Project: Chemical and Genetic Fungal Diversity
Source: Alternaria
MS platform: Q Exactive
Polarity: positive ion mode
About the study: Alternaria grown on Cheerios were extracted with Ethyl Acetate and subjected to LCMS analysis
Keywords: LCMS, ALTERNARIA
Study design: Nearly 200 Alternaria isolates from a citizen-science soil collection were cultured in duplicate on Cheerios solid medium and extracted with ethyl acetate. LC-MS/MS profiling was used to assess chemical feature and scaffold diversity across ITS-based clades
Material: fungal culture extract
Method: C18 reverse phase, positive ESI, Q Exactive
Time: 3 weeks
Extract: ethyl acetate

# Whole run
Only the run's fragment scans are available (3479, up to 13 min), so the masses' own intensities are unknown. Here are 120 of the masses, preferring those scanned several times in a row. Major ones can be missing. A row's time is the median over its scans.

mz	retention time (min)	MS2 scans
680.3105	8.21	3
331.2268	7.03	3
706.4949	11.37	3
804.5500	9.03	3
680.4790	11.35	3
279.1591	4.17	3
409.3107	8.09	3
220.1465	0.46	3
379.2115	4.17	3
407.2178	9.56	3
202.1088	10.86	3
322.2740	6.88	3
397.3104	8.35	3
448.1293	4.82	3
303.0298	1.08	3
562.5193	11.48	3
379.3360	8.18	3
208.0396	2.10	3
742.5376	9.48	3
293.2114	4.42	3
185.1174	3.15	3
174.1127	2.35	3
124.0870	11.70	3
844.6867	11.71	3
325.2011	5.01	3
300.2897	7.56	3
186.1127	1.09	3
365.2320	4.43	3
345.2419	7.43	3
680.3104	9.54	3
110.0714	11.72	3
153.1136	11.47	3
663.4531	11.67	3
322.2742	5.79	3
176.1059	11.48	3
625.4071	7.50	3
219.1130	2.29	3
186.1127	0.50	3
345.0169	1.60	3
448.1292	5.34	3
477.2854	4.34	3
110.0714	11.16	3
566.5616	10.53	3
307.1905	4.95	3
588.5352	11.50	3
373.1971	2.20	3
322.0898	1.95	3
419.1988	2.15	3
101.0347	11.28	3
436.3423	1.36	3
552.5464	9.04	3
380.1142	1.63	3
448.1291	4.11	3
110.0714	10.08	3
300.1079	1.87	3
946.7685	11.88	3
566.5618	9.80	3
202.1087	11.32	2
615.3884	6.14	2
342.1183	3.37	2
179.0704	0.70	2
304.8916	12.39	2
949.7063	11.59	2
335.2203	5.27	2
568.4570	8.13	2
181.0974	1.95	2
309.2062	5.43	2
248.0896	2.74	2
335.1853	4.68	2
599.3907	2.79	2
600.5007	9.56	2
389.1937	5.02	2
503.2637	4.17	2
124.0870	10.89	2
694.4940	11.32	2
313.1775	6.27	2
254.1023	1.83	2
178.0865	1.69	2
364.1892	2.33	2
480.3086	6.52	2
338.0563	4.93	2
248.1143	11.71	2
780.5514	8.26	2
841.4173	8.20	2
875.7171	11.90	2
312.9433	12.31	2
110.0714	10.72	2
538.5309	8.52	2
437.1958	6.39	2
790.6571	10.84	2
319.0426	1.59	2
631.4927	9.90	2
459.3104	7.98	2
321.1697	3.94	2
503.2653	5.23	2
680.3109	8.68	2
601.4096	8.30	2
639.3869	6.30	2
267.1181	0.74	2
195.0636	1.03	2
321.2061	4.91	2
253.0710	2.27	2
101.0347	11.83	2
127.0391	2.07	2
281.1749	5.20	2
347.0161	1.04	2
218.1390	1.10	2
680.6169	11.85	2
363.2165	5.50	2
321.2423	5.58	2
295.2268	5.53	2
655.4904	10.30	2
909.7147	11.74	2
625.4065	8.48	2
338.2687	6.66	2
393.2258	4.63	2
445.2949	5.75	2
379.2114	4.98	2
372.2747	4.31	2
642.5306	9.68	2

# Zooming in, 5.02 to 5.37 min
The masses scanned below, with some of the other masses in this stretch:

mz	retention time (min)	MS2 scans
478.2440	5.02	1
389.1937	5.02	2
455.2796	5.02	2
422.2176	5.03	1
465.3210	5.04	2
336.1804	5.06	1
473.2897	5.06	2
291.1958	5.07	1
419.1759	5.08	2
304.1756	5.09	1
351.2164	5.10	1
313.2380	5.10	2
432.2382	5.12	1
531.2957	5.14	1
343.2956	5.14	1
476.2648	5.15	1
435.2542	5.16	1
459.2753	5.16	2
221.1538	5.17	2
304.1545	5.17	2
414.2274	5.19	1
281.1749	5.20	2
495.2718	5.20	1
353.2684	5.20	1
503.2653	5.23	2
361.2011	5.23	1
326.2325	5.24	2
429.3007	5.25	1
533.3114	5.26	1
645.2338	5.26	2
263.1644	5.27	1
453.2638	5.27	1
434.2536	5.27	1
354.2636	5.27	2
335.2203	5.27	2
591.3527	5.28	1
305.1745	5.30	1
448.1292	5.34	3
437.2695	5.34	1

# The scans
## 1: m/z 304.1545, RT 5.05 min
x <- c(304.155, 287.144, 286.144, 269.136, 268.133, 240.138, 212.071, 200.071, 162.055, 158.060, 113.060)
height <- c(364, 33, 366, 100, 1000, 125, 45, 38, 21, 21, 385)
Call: The ion is C17H22NO4+. (p = 1.00).
Peaks: 113.060: C6H9O2+; 240.138: C16H18NO+ (loss of CH2O2 + H2O); 268.133: C17H18NO2+ (loss of 2 H2O); 286.144: C17H20NO3+ (loss of H2O); 304.155: C17H22NO4+ (precursor)

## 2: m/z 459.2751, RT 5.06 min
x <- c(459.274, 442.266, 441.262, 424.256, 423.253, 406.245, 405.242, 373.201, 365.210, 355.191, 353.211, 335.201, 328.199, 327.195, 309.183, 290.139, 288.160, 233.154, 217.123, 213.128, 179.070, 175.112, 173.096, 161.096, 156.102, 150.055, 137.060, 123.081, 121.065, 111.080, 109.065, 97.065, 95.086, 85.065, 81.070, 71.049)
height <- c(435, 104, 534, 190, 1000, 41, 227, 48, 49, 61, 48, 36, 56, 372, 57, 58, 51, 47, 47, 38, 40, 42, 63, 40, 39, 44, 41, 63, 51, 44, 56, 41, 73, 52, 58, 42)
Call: C27H39O6+; most likely C27H38O6 as [M+H]+. No structure assigned. (p = 0.72). Class: Steroids and steroid derivatives.
Peaks: 71.049: C4H7O+; 81.070: C6H9+; 85.065: C5H9O+; 95.086: C7H11+; 97.065: C6H9O+; 109.065: C7H9O+; 111.080: C7H11O+; 121.065: C8H9O+; 123.081: C8H11O+; 137.060: C8H9O2+; 161.096: C11H13O+; 173.096: C12H13O+; 175.112: C12H15O+; 179.070: C10H11O3+; 217.123: C14H17O2+; 233.154: C15H21O2+; 327.195: C21H27O3+; 353.211: C23H29O3+; 355.191: C22H27O4+; 373.201: C22H29O5+ (loss of C5H10O); 405.242: C27H33O3+ (loss of 3 H2O); 423.253: C27H35O4+ (loss of 2 H2O); 459.274: C27H39O6+ (precursor)

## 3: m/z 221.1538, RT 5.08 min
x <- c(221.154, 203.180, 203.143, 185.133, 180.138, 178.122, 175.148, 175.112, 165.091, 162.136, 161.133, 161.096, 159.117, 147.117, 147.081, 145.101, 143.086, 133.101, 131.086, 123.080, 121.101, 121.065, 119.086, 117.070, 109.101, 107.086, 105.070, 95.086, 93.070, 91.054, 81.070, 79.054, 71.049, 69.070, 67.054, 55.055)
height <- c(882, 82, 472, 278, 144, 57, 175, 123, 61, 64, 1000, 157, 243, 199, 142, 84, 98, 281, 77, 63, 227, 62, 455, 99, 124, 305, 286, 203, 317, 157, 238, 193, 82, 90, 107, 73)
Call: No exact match. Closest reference: Walleminone, C=C1CC(O)C(O)C(C)C(=O)CC2C1CC2(C)C ([M+H-H2O]+ 235.1693), shifted by -14.0157 (-CH2). That gives C14H21O2+. The formula is firmer than the structure.
Peaks: 55.055: C4H7+; 67.054: C5H7+; 69.070: C5H9+; 79.054: C6H7+; 81.070: C6H9+; 91.054: C7H7+; 93.070: C7H9+; 95.086: C7H11+; 105.070: C8H9+; 107.086: C8H11+; 109.101: C8H13+; 117.070: C9H9+; 119.086: C9H11+; 121.065: C8H9O+; 123.080: C8H11O+ (loss of C6H10O); 131.086: C10H11+ (loss of C4H10O2); 133.101: C10H13+ (loss of C4H8O2); 143.086: C11H11+; 145.101: C11H13+ (loss of C3H8O2); 147.081: C10H11O+ (loss of C4H10O); 147.117: C11H15+ (loss of C3H6O2); 159.117: C12H15+ (loss of C2H6O2); 161.096: C11H13O+ (loss of C3H8O); 161.133: C12H17+ (loss of C2H4O2); 165.091: C10H13O2+ (loss of C4H8); 175.112: C12H15O+ (loss of C2H6O); 175.148: C13H19+ (loss of CH2O2); 185.133: C14H17+ (loss of 2 H2O); 203.143: C14H19O+ (loss of H2O); 221.154: C14H21O2+ (precursor)

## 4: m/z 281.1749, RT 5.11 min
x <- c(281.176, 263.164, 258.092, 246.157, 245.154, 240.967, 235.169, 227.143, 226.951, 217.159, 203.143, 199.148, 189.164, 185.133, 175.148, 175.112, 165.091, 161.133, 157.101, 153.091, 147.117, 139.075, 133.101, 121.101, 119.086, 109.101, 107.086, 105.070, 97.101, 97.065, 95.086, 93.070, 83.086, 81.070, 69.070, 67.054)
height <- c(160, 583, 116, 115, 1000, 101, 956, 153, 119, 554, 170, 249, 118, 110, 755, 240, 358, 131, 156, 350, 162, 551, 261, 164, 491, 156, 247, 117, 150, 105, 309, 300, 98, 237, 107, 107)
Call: C16H25O4+; most likely C16H24O4 as [M+H]+. No structure assigned. (p = 0.97).
Peaks: 67.054: C5H7+; 69.070: C5H9+; 81.070: C6H9+; 83.086: C6H11+; 93.070: C7H9+; 95.086: C7H11+; 97.065: C6H9O+; 97.101: C7H13+; 105.070: C8H9+; 107.086: C8H11+; 109.101: C8H13+; 119.086: C9H11+; 133.101: C10H13+; 139.075: C8H11O2+; 147.117: C11H15+; 153.091: C9H13O2+; 161.133: C12H17+; 165.091: C10H13O2+; 175.112: C12H15O+; 175.148: C13H19+; 185.133: C14H17+; 189.164: C14H21+ (loss of C2H4O4); 199.148: C15H19+; 203.143: C14H19O+ (loss of C2H6O3); 217.159: C15H21O+ (loss of CH2O2 + H2O); 227.143: C16H19O+ (loss of 3 H2O); 235.169: C15H23O2+ (loss of CH2O2); 245.154: C16H21O2+ (loss of 2 H2O); 263.164: C16H23O3+ (loss of H2O); 281.176: C16H25O4+ (precursor)
Possible structures for C16H24O4 [M+H]+ (probability): 0.24 CC1CCCC=CC2CC(O)CC2C(O)C=CC(=O)O1; 0.03 CC12CCC3C(C)(C(=O)O)CCCC3(C)C1CC(=O)O2; 0.73 none of these

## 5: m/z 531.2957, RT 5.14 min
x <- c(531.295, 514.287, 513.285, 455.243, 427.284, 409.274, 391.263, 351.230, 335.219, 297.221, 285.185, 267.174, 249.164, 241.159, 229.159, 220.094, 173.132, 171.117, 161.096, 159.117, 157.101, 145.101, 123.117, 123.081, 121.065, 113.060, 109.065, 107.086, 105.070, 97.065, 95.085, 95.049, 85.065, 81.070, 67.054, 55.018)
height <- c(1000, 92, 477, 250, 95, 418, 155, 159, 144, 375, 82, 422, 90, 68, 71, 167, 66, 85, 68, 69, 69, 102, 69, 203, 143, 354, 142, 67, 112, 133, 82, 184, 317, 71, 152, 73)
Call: The ion is C30H43O8+. (p = 0.98).
Peaks: 55.018: C3H3O+; 67.054: C5H7+; 81.070: C6H9+; 85.065: C5H9O+; 95.049: C6H7O+; 95.085: C7H11+; 97.065: C6H9O+; 105.070: C8H9+; 107.086: C8H11+; 109.065: C7H9O+; 113.060: C6H9O2+; 121.065: C8H9O+; 123.081: C8H11O+; 123.117: C9H15+; 145.101: C11H13+; 157.101: C12H13+; 159.117: C12H15+; 161.096: C11H13O+; 171.117: C13H15+; 173.132: C13H17+; 229.159: C16H21O+; 241.159: C17H21O+; 249.164: C19H21+; 267.174: C19H23O+; 285.185: C19H25O2+; 297.221: C21H29O+; 391.263: C27H35O2+; 409.274: C27H37O3+; 427.284: C27H39O4+; 455.243: C27H35O6+ (loss of C3H8O2); 513.285: C30H41O7+ (loss of H2O); 531.295: C30H43O8+ (precursor)

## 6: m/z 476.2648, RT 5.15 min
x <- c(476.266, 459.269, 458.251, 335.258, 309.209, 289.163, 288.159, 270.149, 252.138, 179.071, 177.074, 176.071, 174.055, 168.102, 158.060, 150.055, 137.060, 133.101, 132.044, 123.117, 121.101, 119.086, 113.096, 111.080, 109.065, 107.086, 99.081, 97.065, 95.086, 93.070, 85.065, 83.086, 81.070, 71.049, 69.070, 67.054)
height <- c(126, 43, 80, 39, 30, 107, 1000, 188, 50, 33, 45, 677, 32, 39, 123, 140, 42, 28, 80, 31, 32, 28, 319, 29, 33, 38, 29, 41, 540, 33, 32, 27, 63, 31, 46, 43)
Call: C26H38NO7+; most likely C26H37NO7 as [M+H]+. No structure assigned. (p = 0.81).
Peaks: 67.054: C5H7+; 69.070: C5H9+; 81.070: C6H9+; 95.086: C7H11+; 97.065: C6H9O+; 113.096: C7H13O+; 132.044: C8H6NO+; 137.060: C8H9O2+; 150.055: C8H8NO2+; 158.060: C10H8NO+; 176.071: C10H10NO2+; 252.138: C17H18NO+; 270.149: C17H20NO2+; 288.159: C17H22NO3+; 476.266: C26H38NO7+ (precursor)

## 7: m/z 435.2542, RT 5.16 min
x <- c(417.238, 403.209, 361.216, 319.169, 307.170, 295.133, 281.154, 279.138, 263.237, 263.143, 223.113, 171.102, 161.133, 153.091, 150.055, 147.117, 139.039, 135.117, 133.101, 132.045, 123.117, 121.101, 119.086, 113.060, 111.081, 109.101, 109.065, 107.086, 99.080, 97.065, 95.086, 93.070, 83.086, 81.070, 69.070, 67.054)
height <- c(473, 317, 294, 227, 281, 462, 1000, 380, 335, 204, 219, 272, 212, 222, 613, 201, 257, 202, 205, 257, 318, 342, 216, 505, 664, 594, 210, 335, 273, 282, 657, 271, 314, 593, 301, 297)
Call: Ranked ion formulas (unconfirmed): C28H35O4+ 0.53. Assuming C28H35O4+: assigned product ions: 361.216 C25H29O2+, 319.169 C22H23O2+, 307.170 C21H23O2+, 295.133 C19H19O3+, 281.154 C19H21O2+, 279.138 C19H19O2+, 263.143 C19H19O+, 223.113 C16H15O+, 171.102 C9H15O3+, 161.133 C12H17+, 153.091 C9H13O2+, 147.117 C11H15+, 139.039 C7H7O3+, 135.117 C10H15+, 133.101 C10H13+, 123.117 C9H15+, 119.086 C9H11+, 113.060 C6H9O2+, 111.081 C7H11O+, 109.101 C8H13+, 109.065 C7H9O+, 107.086 C8H11+, 99.080 C6H11O+, 97.065 C6H9O+, 95.086 C7H11+, 93.070 C7H9+, 83.086 C6H11+, 81.070 C6H9+, 69.070 C5H9+, 67.054 C5H7+. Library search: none.

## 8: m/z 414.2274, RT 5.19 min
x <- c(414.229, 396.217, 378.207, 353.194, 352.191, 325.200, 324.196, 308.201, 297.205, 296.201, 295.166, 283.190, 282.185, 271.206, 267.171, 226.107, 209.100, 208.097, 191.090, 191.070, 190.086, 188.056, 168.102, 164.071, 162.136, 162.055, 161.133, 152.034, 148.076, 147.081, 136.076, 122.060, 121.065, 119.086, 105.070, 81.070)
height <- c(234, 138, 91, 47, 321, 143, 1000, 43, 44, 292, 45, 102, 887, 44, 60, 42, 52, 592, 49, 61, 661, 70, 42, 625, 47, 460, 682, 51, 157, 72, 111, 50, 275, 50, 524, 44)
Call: C24H32NO5+; most likely C24H31NO5 as [M+H]+. No structure assigned. (p = 0.80).
Peaks: 81.070: C6H9+; 105.070: C8H9+; 119.086: C9H11+; 121.065: C8H9O+; 122.060: C7H8NO+; 136.076: C8H10NO+; 147.081: C10H11O+; 148.076: C9H10NO+; 152.034: C7H6NO3+; 161.133: C12H17+; 162.055: C9H8NO2+; 164.071: C9H10NO2+; 168.102: C9H14NO2+; 188.056: C7H10NO5+; 190.086: C11H12NO2+; 191.070: C11H11O3+; 208.097: C11H14NO3+; 226.107: C11H16NO4+; 271.206: C19H27O+; 282.185: C19H24NO+; 296.201: C20H26NO+; 308.201: C21H26NO+; 324.196: C21H26NO2+ (loss of C3H6O3); 352.191: C22H26NO3+ (loss of C2H6O2); 378.207: C24H28NO3+ (loss of 2 H2O); 396.217: C24H30NO4+ (loss of H2O); 414.229: C24H32NO5+ (precursor)

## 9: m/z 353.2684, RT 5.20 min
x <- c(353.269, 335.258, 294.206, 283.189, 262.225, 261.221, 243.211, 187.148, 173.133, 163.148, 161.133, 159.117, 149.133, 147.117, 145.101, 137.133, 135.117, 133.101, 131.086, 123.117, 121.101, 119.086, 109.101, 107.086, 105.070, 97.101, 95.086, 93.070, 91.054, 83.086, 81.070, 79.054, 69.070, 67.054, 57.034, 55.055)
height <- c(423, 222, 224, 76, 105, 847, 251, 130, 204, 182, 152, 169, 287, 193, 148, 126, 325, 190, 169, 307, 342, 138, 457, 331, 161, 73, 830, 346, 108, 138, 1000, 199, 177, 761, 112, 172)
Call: The ion is C21H37O4+. (p = 1.00). Class: Fatty Acyls.
Peaks: 55.055: C4H7+; 57.034: C3H5O+; 67.054: C5H7+; 69.070: C5H9+; 79.054: C6H7+; 81.070: C6H9+; 83.086: C6H11+; 91.054: C7H7+; 93.070: C7H9+; 95.086: C7H11+; 97.101: C7H13+; 105.070: C8H9+; 107.086: C8H11+; 109.101: C8H13+; 119.086: C9H11+; 123.117: C9H15+; 131.086: C10H11+; 133.101: C10H13+; 135.117: C10H15+; 137.133: C10H17+; 145.101: C11H13+; 147.117: C11H15+; 149.133: C11H17+; 159.117: C12H15+; 161.133: C12H17+; 163.148: C12H19+; 173.133: C13H17+; 187.148: C14H19+; 243.211: C18H27+; 261.221: C18H29O+ (loss of C3H8O3); 335.258: C21H35O3+ (loss of H2O); 353.269: C21H37O4+ (precursor)

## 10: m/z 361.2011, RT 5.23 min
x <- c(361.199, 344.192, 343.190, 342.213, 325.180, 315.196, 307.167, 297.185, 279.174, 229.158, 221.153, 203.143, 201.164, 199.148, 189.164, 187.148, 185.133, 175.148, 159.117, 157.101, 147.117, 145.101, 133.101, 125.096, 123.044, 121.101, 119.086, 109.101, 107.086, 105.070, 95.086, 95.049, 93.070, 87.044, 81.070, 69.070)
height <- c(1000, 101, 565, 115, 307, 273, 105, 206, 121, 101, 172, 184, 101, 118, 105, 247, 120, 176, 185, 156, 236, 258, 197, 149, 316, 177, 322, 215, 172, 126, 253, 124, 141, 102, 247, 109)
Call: The ion is C21H29O5+. (p = 1.00).
Peaks: 69.070: C5H9+; 81.070: C6H9+; 87.044: C4H7O2+; 93.070: C7H9+; 95.049: C6H7O+; 95.086: C7H11+; 105.070: C8H9+; 107.086: C8H11+; 109.101: C8H13+; 119.086: C9H11+; 123.044: C7H7O2+; 125.096: C8H13O+; 133.101: C10H13+; 145.101: C11H13+; 147.117: C11H15+; 157.101: C12H13+; 159.117: C12H15+; 175.148: C13H19+; 185.133: C14H17+; 187.148: C14H19+; 189.164: C14H21+; 199.148: C15H19+; 201.164: C15H21+; 203.143: C14H19O+; 221.153: C14H21O2+; 229.158: C16H21O+; 279.174: C20H23O+; 297.185: C20H25O2+ (loss of CH2O2 + H2O); 315.196: C20H27O3+ (loss of CH2O2); 325.180: C21H25O3+ (loss of 2 H2O); 343.190: C21H27O4+ (loss of H2O); 361.199: C21H29O5+ (precursor)

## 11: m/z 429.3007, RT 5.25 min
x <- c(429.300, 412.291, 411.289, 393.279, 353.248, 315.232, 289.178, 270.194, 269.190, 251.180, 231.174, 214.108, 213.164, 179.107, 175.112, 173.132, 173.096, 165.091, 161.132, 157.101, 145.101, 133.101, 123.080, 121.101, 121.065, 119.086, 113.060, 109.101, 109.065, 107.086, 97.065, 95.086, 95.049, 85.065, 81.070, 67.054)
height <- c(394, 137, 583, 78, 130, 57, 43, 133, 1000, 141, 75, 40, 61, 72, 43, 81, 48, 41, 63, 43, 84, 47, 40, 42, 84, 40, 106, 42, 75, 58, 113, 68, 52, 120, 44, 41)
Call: The ion is C27H41O4+. (p = 1.00).
Peaks: 67.054: C5H7+; 81.070: C6H9+; 85.065: C5H9O+; 95.049: C6H7O+; 95.086: C7H11+; 97.065: C6H9O+; 107.086: C8H11+; 109.065: C7H9O+; 109.101: C8H13+; 113.060: C6H9O2+; 119.086: C9H11+; 121.065: C8H9O+; 123.080: C8H11O+; 133.101: C10H13+; 145.101: C11H13+; 157.101: C12H13+; 161.132: C12H17+; 165.091: C10H13O2+; 173.096: C12H13O+; 173.132: C13H17+; 175.112: C12H15O+; 179.107: C11H15O2+; 213.164: C16H21+; 231.174: C16H23O+; 251.180: C19H23+; 269.190: C19H25O+; 315.232: C21H31O2+; 353.248: C24H33O2+ (loss of C3H8O2); 393.279: C27H37O2+ (loss of 2 H2O); 411.289: C27H39O3+ (loss of H2O); 429.300: C27H41O4+ (precursor)

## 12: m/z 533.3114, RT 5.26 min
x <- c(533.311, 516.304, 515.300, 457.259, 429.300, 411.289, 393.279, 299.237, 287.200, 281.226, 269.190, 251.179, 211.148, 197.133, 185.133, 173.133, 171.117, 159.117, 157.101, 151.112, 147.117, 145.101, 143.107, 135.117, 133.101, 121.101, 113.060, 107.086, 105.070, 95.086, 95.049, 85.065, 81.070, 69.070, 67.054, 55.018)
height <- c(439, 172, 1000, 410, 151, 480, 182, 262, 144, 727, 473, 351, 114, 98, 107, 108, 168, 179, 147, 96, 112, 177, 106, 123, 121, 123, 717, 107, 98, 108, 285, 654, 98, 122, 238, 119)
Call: The ion is C30H45O8+. (p = 0.99).
Peaks: 55.018: C3H3O+; 67.054: C5H7+; 69.070: C5H9+; 81.070: C6H9+; 85.065: C5H9O+; 95.049: C6H7O+; 95.086: C7H11+; 105.070: C8H9+; 107.086: C8H11+; 113.060: C6H9O2+; 133.101: C10H13+; 135.117: C10H15+; 143.107: C8H15O2+; 145.101: C11H13+; 147.117: C11H15+; 151.112: C10H15O+; 157.101: C12H13+; 159.117: C12H15+; 171.117: C13H15+; 173.133: C13H17+; 185.133: C14H17+; 197.133: C15H17+; 211.148: C16H19+; 251.179: C19H23+; 269.190: C19H25O+; 281.226: C21H29+; 287.200: C19H27O2+; 299.237: C21H31O+; 393.279: C27H37O2+; 411.289: C27H39O3+; 429.300: C27H41O4+; 457.259: C27H37O6+ (loss of C3H8O2); 515.300: C30H43O7+ (loss of H2O); 533.311: C30H45O8+ (precursor)

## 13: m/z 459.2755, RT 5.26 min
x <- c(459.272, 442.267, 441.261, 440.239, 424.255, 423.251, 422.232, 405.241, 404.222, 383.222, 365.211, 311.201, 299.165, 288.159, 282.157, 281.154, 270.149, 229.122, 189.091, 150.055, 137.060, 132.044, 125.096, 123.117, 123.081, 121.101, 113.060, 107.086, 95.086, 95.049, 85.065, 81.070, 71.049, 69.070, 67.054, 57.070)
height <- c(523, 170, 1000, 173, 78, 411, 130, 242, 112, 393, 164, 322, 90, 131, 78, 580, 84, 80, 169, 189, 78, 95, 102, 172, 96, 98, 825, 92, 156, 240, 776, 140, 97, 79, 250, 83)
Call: C27H39O6+; most likely C27H38O6 as [M+H]+. No structure assigned. (p = 0.71).
Peaks: 57.070: C4H9+; 67.054: C5H7+; 69.070: C5H9+; 71.049: C4H7O+; 81.070: C6H9+; 85.065: C5H9O+; 95.049: C6H7O+; 95.086: C7H11+; 107.086: C8H11+; 113.060: C6H9O2+; 123.081: C8H11O+; 123.117: C9H15+; 125.096: C8H13O+; 137.060: C8H9O2+; 189.091: C12H13O2+; 229.122: C15H17O2+; 281.154: C19H21O2+; 299.165: C19H23O3+; 311.201: C21H27O2+; 365.211: C24H29O3+; 383.222: C24H31O4+ (loss of C3H8O2); 459.272: C27H39O6+ (precursor)

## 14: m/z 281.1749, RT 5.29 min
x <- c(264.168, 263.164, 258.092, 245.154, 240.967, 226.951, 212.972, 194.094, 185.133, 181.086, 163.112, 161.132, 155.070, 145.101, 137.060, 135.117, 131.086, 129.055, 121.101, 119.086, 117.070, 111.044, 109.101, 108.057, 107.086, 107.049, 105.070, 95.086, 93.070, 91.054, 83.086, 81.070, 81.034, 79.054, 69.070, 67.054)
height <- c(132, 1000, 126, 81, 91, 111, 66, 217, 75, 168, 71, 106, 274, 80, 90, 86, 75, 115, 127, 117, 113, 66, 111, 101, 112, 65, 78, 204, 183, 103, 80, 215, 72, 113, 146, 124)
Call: [M+H]+ of C16H24O4, probably CC1CCCC=CC2CC(O)CC2C(O)C=CC(=O)O1. (p = 0.78).
Peaks: 67.054: C5H7+; 69.070: C5H9+; 79.054: C6H7+; 81.034: C5H5O+; 81.070: C6H9+; 83.086: C6H11+; 91.054: C7H7+; 93.070: C7H9+; 95.086: C7H11+; 105.070: C8H9+; 107.049: C7H7O+; 107.086: C8H11+; 108.057: C7H8O+•; 109.101: C8H13+; 111.044: C6H7O2+; 117.070: C9H9+; 119.086: C9H11+; 129.055: C6H9O3+; 131.086: C10H11+; 135.117: C10H15+; 137.060: C8H9O2+; 145.101: C11H13+; 155.070: C8H11O3+; 161.132: C12H17+; 163.112: C11H15O+; 181.086: C10H13O3+; 185.133: C14H17+; 194.094: C11H14O3+•; 245.154: C16H21O2+ (loss of 2 H2O); 263.164: C16H23O3+ (loss of H2O)
Possible structures for C16H24O4 [M+H]+ (probability): 0.78 CC1CCCC=CC2CC(O)CC2C(O)C=CC(=O)O1; 0.22 none of these

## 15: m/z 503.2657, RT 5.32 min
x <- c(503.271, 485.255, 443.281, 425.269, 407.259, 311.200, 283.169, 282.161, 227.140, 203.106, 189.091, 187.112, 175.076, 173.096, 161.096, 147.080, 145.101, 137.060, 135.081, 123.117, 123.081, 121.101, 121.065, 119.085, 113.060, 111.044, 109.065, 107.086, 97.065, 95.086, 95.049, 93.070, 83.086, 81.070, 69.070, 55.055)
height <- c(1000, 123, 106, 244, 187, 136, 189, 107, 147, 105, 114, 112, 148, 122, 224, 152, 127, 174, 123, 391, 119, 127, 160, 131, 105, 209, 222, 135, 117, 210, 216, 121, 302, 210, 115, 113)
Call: Mass differences fit H2O to 485.255. By mass alone: 145.101 C11H13+, 137.060 C8H9O2+, 135.081 C9H11O+, 123.117 C9H15+, 123.081 C8H11O+, 121.065 C8H9O+, 119.085 C9H11+, 113.060 C6H9O2+, 111.044 C6H7O2+, 109.065 C7H9O+, 107.086 C8H11+, 97.065 C6H9O+, 95.086 C7H11+, 95.049 C6H7O+, 93.070 C7H9+, 83.086 C6H11+, 81.070 C6H9+, 69.070 C5H9+, 55.055 C4H7+. Ranked ion formulas (unconfirmed): C29H35N4O4+ 0.40. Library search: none.

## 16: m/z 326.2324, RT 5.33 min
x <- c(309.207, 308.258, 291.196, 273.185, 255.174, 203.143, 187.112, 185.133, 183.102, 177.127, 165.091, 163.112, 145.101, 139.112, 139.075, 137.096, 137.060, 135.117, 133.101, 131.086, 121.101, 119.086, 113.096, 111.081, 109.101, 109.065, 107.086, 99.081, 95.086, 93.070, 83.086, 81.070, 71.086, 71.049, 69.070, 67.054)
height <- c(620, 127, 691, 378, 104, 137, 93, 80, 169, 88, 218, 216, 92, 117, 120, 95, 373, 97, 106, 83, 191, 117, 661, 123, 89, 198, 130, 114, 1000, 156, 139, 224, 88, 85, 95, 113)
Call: C18H32NO4+; most likely C18H28O4 as [M+NH4]+. No structure assigned. (p = 0.95).
Peaks: 67.054: C5H7+; 69.070: C5H9+; 71.049: C4H7O+; 71.086: C5H11+; 81.070: C6H9+; 83.086: C6H11+; 93.070: C7H9+; 95.086: C7H11+; 99.081: C6H11O+; 107.086: C8H11+; 109.065: C7H9O+; 109.101: C8H13+; 111.081: C7H11O+; 113.096: C7H13O+; 119.086: C9H11+; 131.086: C10H11+; 133.101: C10H13+; 135.117: C10H15+; 137.060: C8H9O2+; 137.096: C9H13O+; 139.075: C8H11O2+; 139.112: C9H15O+; 145.101: C11H13+; 163.112: C11H15O+; 165.091: C10H13O2+; 177.127: C12H17O+; 183.102: C10H15O3+; 255.174: C18H23O+; 273.185: C18H25O2+ (loss of 2 H2O + NH3); 291.196: C18H27O3+ (loss of H2O + NH3); 309.207: C18H29O4+ (loss of NH3)

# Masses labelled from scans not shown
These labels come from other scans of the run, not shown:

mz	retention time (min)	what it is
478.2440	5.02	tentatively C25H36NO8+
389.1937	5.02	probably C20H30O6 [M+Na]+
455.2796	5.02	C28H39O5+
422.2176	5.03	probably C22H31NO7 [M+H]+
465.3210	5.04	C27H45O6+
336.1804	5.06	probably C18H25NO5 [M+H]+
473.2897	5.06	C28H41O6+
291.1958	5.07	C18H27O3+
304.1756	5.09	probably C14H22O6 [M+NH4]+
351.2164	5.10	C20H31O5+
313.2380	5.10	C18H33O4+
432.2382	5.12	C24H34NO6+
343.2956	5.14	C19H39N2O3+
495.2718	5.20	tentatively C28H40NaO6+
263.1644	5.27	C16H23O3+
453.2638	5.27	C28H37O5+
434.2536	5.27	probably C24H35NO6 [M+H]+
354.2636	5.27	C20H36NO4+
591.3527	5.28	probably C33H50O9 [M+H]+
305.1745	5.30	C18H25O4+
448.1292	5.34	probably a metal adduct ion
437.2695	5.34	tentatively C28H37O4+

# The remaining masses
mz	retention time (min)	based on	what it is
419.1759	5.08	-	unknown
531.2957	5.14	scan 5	C30H43O8+
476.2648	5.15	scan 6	probably C26H37NO7 [M+H]+
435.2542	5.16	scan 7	unknown
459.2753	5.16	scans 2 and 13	probably C27H38O6 [M+H]+
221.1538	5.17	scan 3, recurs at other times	C14H21O2+ (perhaps background, or a peak's tail)
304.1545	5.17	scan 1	C17H22NO4+
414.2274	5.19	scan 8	probably C24H31NO5 [M+H]+
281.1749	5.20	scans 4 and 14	likely CC1CCCC=CC2CC(O)CC2C(O)C=CC(=O)O1, C16H24O4 [M+H]+
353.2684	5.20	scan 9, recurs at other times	C21H37O4+ (perhaps background, or a peak's tail)
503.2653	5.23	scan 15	unknown
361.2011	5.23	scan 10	C21H29O5+
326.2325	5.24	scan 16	probably C18H28O4 [M+NH4]+
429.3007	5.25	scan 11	C27H41O4+
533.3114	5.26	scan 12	C30H45O8+
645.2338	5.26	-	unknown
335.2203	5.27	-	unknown